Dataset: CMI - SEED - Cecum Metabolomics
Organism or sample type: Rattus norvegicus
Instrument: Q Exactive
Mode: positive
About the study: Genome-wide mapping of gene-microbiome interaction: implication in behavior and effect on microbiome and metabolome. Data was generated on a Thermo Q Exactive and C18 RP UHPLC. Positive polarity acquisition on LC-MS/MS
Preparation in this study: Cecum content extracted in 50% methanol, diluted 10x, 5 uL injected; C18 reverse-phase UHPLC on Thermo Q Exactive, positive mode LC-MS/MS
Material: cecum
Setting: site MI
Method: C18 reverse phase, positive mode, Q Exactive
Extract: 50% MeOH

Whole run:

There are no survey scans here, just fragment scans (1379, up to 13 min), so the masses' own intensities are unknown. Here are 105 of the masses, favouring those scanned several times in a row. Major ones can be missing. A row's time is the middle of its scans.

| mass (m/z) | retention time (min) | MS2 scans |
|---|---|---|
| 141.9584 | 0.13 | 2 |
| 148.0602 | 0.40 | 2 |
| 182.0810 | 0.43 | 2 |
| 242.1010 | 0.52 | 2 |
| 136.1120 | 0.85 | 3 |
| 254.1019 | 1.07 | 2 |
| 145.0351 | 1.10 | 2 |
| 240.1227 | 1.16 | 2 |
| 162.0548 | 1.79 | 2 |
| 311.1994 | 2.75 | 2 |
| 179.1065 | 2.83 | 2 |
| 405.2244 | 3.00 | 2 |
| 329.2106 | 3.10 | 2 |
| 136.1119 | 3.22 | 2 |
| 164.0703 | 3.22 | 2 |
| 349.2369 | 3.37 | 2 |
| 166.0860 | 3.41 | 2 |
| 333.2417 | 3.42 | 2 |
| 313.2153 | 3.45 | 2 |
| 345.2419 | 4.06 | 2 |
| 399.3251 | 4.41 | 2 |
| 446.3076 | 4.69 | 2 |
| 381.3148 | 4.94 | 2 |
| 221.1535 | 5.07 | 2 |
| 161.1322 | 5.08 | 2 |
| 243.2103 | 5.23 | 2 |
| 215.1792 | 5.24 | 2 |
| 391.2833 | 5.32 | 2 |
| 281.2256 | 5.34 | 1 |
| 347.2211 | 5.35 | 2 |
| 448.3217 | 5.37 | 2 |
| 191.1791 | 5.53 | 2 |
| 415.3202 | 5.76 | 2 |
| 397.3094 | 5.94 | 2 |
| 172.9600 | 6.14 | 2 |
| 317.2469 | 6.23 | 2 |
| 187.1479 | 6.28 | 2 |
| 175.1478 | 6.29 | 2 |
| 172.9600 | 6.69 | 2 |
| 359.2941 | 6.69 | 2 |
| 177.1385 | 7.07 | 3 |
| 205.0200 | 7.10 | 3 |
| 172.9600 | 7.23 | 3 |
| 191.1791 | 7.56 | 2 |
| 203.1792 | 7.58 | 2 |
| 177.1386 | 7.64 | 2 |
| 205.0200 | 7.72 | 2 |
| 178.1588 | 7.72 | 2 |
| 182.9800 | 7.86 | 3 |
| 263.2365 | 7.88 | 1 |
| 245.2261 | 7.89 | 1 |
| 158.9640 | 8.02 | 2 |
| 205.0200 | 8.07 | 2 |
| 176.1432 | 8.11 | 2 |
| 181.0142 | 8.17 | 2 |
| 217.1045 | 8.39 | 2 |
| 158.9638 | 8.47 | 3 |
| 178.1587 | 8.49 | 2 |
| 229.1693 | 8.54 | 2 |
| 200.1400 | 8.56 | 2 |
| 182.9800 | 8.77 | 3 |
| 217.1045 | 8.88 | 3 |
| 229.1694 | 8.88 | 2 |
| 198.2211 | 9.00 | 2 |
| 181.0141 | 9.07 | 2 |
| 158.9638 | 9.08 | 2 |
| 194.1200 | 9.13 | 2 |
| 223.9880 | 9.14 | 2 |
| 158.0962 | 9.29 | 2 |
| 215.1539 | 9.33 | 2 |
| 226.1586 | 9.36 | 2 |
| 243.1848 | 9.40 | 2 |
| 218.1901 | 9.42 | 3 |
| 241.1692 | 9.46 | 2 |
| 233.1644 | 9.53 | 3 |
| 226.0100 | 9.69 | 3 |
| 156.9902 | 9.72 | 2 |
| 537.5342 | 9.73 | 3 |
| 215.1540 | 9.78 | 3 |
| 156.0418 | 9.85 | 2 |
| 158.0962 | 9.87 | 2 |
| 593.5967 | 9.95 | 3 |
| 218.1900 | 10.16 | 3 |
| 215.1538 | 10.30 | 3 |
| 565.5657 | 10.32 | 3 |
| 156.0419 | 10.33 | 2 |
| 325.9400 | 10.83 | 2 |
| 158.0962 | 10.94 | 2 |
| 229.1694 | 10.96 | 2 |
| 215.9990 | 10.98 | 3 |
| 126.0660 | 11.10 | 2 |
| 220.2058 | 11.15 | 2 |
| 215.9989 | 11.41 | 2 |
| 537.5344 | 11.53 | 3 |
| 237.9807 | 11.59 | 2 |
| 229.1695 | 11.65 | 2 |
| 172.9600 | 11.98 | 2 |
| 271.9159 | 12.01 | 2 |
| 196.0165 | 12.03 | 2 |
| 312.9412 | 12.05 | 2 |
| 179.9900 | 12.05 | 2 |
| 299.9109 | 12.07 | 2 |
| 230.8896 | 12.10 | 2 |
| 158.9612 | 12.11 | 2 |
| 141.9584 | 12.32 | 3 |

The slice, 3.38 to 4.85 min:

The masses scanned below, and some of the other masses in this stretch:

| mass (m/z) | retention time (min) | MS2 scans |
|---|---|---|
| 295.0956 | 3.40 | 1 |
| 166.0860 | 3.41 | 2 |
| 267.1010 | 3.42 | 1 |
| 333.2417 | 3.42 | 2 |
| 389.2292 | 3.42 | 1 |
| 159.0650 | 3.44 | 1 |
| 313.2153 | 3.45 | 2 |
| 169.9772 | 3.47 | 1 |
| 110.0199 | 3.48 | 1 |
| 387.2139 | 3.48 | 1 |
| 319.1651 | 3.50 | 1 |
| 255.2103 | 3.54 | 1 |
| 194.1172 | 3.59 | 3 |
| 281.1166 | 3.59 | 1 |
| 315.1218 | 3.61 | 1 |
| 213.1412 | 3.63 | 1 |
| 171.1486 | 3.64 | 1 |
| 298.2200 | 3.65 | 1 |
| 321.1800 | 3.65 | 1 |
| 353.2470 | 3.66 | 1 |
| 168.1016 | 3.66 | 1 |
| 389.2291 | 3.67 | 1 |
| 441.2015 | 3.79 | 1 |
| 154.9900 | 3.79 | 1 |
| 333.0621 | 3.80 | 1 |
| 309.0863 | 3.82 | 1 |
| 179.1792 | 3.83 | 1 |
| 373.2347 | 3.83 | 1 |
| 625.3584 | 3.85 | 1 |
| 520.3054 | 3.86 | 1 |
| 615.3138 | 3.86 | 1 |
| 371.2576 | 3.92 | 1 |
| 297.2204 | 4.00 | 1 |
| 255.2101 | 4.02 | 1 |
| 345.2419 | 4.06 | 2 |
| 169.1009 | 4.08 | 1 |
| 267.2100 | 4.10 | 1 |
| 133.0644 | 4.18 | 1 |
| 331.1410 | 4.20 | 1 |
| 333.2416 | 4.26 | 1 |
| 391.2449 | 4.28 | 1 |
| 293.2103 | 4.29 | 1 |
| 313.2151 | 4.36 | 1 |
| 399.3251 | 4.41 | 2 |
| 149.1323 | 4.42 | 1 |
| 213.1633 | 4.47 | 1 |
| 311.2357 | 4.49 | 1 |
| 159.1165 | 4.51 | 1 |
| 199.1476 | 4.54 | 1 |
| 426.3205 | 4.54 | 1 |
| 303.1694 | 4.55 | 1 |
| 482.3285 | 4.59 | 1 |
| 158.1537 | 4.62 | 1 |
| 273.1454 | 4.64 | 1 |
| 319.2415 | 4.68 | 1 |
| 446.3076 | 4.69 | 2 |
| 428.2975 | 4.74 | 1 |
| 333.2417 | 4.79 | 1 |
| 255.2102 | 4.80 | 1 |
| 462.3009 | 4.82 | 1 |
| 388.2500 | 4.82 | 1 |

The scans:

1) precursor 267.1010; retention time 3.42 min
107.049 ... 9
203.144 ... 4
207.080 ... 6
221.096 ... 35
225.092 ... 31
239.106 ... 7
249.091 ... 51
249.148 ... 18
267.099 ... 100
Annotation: Neutral losses: H2O to 249.091, CO to 239.106, CH2O2 to 221.096, C2H4O2 to 207.080. Low-mass fragments fit 107.049 C7H7O+.

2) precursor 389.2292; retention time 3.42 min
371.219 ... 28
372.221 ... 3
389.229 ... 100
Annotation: Tentatively Arbaprostil, CCCCCC(C)(O)C=CC1C(O)CC(=O)C1CC=CCCCC(=O)O (C21H34O5, [M+Na]+). Class: Fatty Acyls.
Assigned peaks:
- m/z 389.229 C21H34NaO5+ precursor
- m/z 371.219 C21H32NaO4+ (H2O lost)
Chance of each structure for C21H34O5 [M+Na]+:
- 0.65 Arbaprostil, CCCCCC(C)(O)C=CC1C(O)CC(=O)C1CC=CCCCC(=O)O
- 0.04 Prostaglandin E2 methyl ester, CCCCCC(O)C=CC1C(O)CC(=O)C1CC=CCCCC(=O)OC
- 0.03 CCCCCC(O)C=CC1C(CCCCCCC(=O)O)=C(C=O)CC1O
- 0.28 other

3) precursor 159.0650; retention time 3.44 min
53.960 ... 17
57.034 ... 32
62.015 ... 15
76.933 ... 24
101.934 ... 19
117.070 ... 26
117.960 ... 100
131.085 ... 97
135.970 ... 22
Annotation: Tentative composition C7H11O4+. This scan alone may not settle the call.

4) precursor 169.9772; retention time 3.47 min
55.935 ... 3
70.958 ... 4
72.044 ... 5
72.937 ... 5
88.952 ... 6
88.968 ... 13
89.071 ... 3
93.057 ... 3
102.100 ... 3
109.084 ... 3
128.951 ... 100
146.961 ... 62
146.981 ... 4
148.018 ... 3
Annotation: Reads as inorganic or metal-containing ion.

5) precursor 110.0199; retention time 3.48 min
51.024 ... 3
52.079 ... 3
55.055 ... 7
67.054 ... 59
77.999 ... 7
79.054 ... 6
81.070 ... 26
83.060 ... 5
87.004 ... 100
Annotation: Reads as inorganic or metal-containing ion. This scan alone may not settle the call.

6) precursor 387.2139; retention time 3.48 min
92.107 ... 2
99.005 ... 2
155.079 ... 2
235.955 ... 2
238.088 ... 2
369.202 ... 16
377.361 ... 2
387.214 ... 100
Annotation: Tentative composition C21H32NaO5+.

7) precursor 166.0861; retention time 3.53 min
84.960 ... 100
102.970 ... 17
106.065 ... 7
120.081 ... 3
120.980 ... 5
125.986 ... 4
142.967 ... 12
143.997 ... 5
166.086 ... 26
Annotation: The ion is C9H12NO2+. Some main peaks are unassigned, so the spectrum may be mixed.

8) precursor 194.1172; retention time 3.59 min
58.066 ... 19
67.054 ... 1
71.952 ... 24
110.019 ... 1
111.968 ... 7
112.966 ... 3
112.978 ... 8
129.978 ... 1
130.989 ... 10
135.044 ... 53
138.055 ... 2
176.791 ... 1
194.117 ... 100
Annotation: Ion C11H16NO2+, likely [M]+ of C11H16NO2; structure open.
Assigned peaks:
- m/z 194.117 C11H16NO2+ precursor
- m/z 138.055 C7H8NO2+ (C4H8 lost)
- m/z 135.044 C8H7O2+ (C3H9N lost)
- m/z 58.066 C3H8N+
Chance of each structure for C11H16NO2 [M]+:
- 0.48 (4-carboxyphenyl)methyl-trimethylazanium, C[N+](C)(C)Cc1ccc(C(=O)O)cc1
- 0.03 (3-carboxyphenyl)methyl-trimethylazanium, C[N+](C)(C)Cc1cccc(C(=O)O)c1
- 0.49 other

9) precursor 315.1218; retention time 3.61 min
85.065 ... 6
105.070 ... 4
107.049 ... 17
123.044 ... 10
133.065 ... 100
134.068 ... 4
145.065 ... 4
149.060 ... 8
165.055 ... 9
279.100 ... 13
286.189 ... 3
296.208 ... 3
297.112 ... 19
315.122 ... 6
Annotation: Ion C18H19O5+, likely [M+H]+ of C18H18O5; structure open. Class: Furanoid lignans.
Assigned peaks:
- m/z 315.122 C18H19O5+ precursor
- m/z 297.112 C18H17O4+ (H2O lost)
- m/z 279.100 C18H15O3+ (2 H2O lost)
- m/z 165.055 C9H9O3+
- m/z 149.060 C9H9O2+
- m/z 133.065 C9H9O+
- m/z 123.044 C7H7O2+
- m/z 107.049 C7H7O+
- m/z 85.065 C5H9O+
Chance of each structure for C18H18O5 [M+H]+:
- 0.26 5-Hydroxyenterolactone, O=C1OCC(Cc2cccc(O)c2)C1Cc1cc(O)cc(O)c1
- 0.10 4'-Hydroxyenterolactone, O=C1OCC(Cc2ccc(O)c(O)c2)C1Cc1cccc(O)c1
- 0.08 4-Hydroxyenterolactone, O=C1OCC(Cc2cccc(O)c2)C1Cc1ccc(O)c(O)c1
- 0.04 6'-Hydroxyenterolactone, O=C1OCC(Cc2cc(O)ccc2O)C1Cc1cccc(O)c1
- 0.04 6-Hydroxyenterolactone, O=C1OCC(Cc2cccc(O)c2)C1Cc1cc(O)ccc1O
- 0.48 other

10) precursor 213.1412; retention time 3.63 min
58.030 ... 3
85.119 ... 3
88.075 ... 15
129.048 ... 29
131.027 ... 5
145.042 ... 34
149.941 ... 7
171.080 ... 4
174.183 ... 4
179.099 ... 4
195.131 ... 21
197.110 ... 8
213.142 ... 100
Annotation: Neutral losses: H2O to 195.131.

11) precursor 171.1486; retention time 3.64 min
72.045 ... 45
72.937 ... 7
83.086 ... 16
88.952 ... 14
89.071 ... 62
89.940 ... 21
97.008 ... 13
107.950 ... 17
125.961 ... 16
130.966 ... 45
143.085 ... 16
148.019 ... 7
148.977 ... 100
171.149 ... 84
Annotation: Tentative composition C9H19N2O+.

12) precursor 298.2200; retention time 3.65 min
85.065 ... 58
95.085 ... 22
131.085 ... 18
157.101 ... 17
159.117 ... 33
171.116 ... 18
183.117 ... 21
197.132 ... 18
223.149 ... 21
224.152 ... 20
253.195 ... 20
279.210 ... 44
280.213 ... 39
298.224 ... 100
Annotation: Low-mass fragments fit 95.085 C7H11+, 85.065 C5H9O+.

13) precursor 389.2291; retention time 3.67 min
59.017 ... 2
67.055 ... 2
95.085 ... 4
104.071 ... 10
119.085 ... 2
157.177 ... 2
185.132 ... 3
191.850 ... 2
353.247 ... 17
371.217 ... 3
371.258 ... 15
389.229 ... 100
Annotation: Tentative composition C21H34NaO5+. This scan alone may not settle the call.

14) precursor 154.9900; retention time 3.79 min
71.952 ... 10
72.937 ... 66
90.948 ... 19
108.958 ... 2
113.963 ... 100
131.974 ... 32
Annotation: Reads as inorganic or metal-containing ion.

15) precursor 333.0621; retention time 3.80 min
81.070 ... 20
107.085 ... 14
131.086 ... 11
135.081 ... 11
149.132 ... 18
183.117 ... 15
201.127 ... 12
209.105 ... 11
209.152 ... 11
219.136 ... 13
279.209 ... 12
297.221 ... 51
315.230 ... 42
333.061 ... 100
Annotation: The ion is C12H14N4NaO4S+. This ion alone may not settle the call.

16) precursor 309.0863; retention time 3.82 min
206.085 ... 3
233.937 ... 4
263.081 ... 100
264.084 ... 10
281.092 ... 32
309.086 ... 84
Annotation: Likely Flazin, O=C(O)c1cc2c([nH]c3ccccc32)c(-c2ccc(CO)o2)n1 (C17H12N2O4, [M+H]+).
Assigned peaks:
- m/z 309.086 C17H13N2O4+ precursor
- m/z 281.092 C16H13N2O3+ (CO lost)
- m/z 263.081 C16H11N2O2+ (CH2O2 lost)
Chance of each structure for C17H12N2O4 [M+H]+:
- 0.72 Flazin, O=C(O)c1cc2c([nH]c3ccccc32)c(-c2ccc(CO)o2)n1
- 0.05 O=C(O)c1ccc2c(=O)n3c(c(O)c2n1)-c1ccccc1CC3
- 0.23 other

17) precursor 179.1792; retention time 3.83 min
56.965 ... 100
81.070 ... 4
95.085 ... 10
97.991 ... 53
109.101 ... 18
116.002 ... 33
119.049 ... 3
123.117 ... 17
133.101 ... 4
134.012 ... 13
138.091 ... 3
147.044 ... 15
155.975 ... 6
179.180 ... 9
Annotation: The ion is C13H23+. Some main peaks are unassigned, so the spectrum may be mixed.

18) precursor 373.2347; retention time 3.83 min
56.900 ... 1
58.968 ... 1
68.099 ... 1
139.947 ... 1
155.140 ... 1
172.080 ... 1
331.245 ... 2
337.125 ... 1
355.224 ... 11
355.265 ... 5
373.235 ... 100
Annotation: Tentative composition C21H34NaO4+.

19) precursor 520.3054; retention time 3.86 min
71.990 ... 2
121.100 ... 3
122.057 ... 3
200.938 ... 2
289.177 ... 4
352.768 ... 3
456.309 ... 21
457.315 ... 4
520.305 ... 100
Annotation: Tentative composition C27H47NNaO5S+.
Assigned peaks:
- m/z 520.305 C27H47NNaO5S+ precursor
- m/z 456.309 C26H43NNaO4+ (CH4OS lost)
- m/z 289.177 C16H26NaO3+
- m/z 122.057 C5H9NNaO+
- m/z 121.100 C9H13+
- m/z 71.990 C2H2NS+

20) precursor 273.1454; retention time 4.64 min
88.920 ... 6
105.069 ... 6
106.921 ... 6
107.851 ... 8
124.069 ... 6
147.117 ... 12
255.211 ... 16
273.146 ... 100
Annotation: The ion is C15H22NaO3+. This ion alone may not settle the call.

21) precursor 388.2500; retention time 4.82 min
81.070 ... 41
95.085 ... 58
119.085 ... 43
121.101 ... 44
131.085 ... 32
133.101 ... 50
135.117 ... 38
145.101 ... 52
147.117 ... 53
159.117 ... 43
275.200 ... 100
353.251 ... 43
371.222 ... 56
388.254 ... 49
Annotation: Tentative composition C20H38NO4S+.
Assigned peaks:
- m/z 388.254 C20H38NO4S+ precursor
- m/z 275.200 C18H27O2+
- m/z 159.117 C12H15+
- m/z 147.117 C11H15+
- m/z 145.101 C11H13+
- m/z 135.117 C10H15+
- m/z 133.101 C10H13+
- m/z 131.085 C10H11+
- m/z 121.101 C9H13+
- m/z 119.085 C9H11+
- m/z 95.085 C7H11+
- m/z 81.070 C6H9+

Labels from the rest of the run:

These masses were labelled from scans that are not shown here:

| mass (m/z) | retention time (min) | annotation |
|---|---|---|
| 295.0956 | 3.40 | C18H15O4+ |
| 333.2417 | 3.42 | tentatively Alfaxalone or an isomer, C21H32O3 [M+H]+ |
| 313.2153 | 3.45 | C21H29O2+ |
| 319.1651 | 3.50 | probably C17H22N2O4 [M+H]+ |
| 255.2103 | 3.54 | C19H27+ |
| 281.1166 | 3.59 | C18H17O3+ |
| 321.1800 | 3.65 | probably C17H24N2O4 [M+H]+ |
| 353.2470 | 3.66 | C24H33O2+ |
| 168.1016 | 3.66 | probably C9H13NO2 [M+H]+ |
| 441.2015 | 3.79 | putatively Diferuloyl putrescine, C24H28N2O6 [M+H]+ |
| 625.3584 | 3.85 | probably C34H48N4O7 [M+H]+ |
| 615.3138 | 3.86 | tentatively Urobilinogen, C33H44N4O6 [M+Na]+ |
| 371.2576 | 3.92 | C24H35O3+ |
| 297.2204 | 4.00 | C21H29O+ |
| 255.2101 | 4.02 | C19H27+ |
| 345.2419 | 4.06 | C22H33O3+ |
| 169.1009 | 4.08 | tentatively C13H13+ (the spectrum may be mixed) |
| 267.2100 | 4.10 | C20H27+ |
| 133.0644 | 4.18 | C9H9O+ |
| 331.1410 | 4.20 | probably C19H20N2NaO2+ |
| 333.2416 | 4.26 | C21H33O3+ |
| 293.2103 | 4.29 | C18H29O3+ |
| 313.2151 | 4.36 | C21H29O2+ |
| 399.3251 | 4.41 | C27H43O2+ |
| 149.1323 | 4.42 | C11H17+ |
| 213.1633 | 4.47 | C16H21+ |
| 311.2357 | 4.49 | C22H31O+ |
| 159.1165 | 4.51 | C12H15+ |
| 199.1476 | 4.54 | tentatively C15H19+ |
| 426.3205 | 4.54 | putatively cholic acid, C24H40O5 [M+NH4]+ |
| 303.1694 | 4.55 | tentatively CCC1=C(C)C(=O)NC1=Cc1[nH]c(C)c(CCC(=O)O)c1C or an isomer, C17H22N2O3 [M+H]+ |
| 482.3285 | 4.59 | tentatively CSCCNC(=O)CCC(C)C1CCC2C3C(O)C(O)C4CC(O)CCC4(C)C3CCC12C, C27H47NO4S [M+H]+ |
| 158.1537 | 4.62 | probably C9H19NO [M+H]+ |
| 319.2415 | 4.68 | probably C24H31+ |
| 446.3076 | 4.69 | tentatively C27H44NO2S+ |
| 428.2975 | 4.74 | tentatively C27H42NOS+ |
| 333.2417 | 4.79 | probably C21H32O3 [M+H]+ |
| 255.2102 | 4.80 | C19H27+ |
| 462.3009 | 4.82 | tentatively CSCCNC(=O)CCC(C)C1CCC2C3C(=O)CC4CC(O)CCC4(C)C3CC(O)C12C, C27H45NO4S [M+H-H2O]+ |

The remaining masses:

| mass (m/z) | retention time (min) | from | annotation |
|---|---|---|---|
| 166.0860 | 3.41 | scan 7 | probably C9H12NO2+ (the spectrum may be mixed) |
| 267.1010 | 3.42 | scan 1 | unassigned |
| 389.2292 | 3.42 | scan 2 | tentatively Arbaprostil, C21H34O5 [M+Na]+ |
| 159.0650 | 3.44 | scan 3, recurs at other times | tentatively C7H11O4+ (perhaps background, or a peak's tail) |
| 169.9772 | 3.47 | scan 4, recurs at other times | probably an inorganic or metal-containing ion (perhaps background, or a peak's tail) |
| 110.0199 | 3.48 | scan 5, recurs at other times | probably an inorganic or metal-containing ion (perhaps background, or a peak's tail) |
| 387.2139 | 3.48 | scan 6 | tentatively C21H32NaO5+ |
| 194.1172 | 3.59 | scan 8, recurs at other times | probably C11H16NO2 [M]+ (perhaps background, or a peak's tail) |
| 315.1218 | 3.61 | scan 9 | probably C18H18O5 [M+H]+ |
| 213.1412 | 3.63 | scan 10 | unassigned |
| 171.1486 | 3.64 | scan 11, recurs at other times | tentatively C9H19N2O+ (perhaps background, or a peak's tail) |
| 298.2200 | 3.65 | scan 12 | unassigned |
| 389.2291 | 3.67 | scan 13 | tentatively C21H34NaO5+ |
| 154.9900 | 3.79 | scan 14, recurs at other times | probably an inorganic or metal-containing ion (perhaps background, or a peak's tail) |
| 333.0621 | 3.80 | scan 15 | probably C12H14N4NaO4S+ |
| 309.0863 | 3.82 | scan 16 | likely Flazin, C17H12N2O4 [M+H]+ |
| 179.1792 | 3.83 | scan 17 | probably C13H23+ (the spectrum may be mixed) |
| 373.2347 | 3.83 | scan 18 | tentatively C21H34NaO4+ |
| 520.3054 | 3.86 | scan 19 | tentatively C27H47NNaO5S+ |
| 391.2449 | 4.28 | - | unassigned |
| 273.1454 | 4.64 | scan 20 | probably C15H22NaO3+ |
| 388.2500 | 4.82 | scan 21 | tentatively C20H38NO4S+ |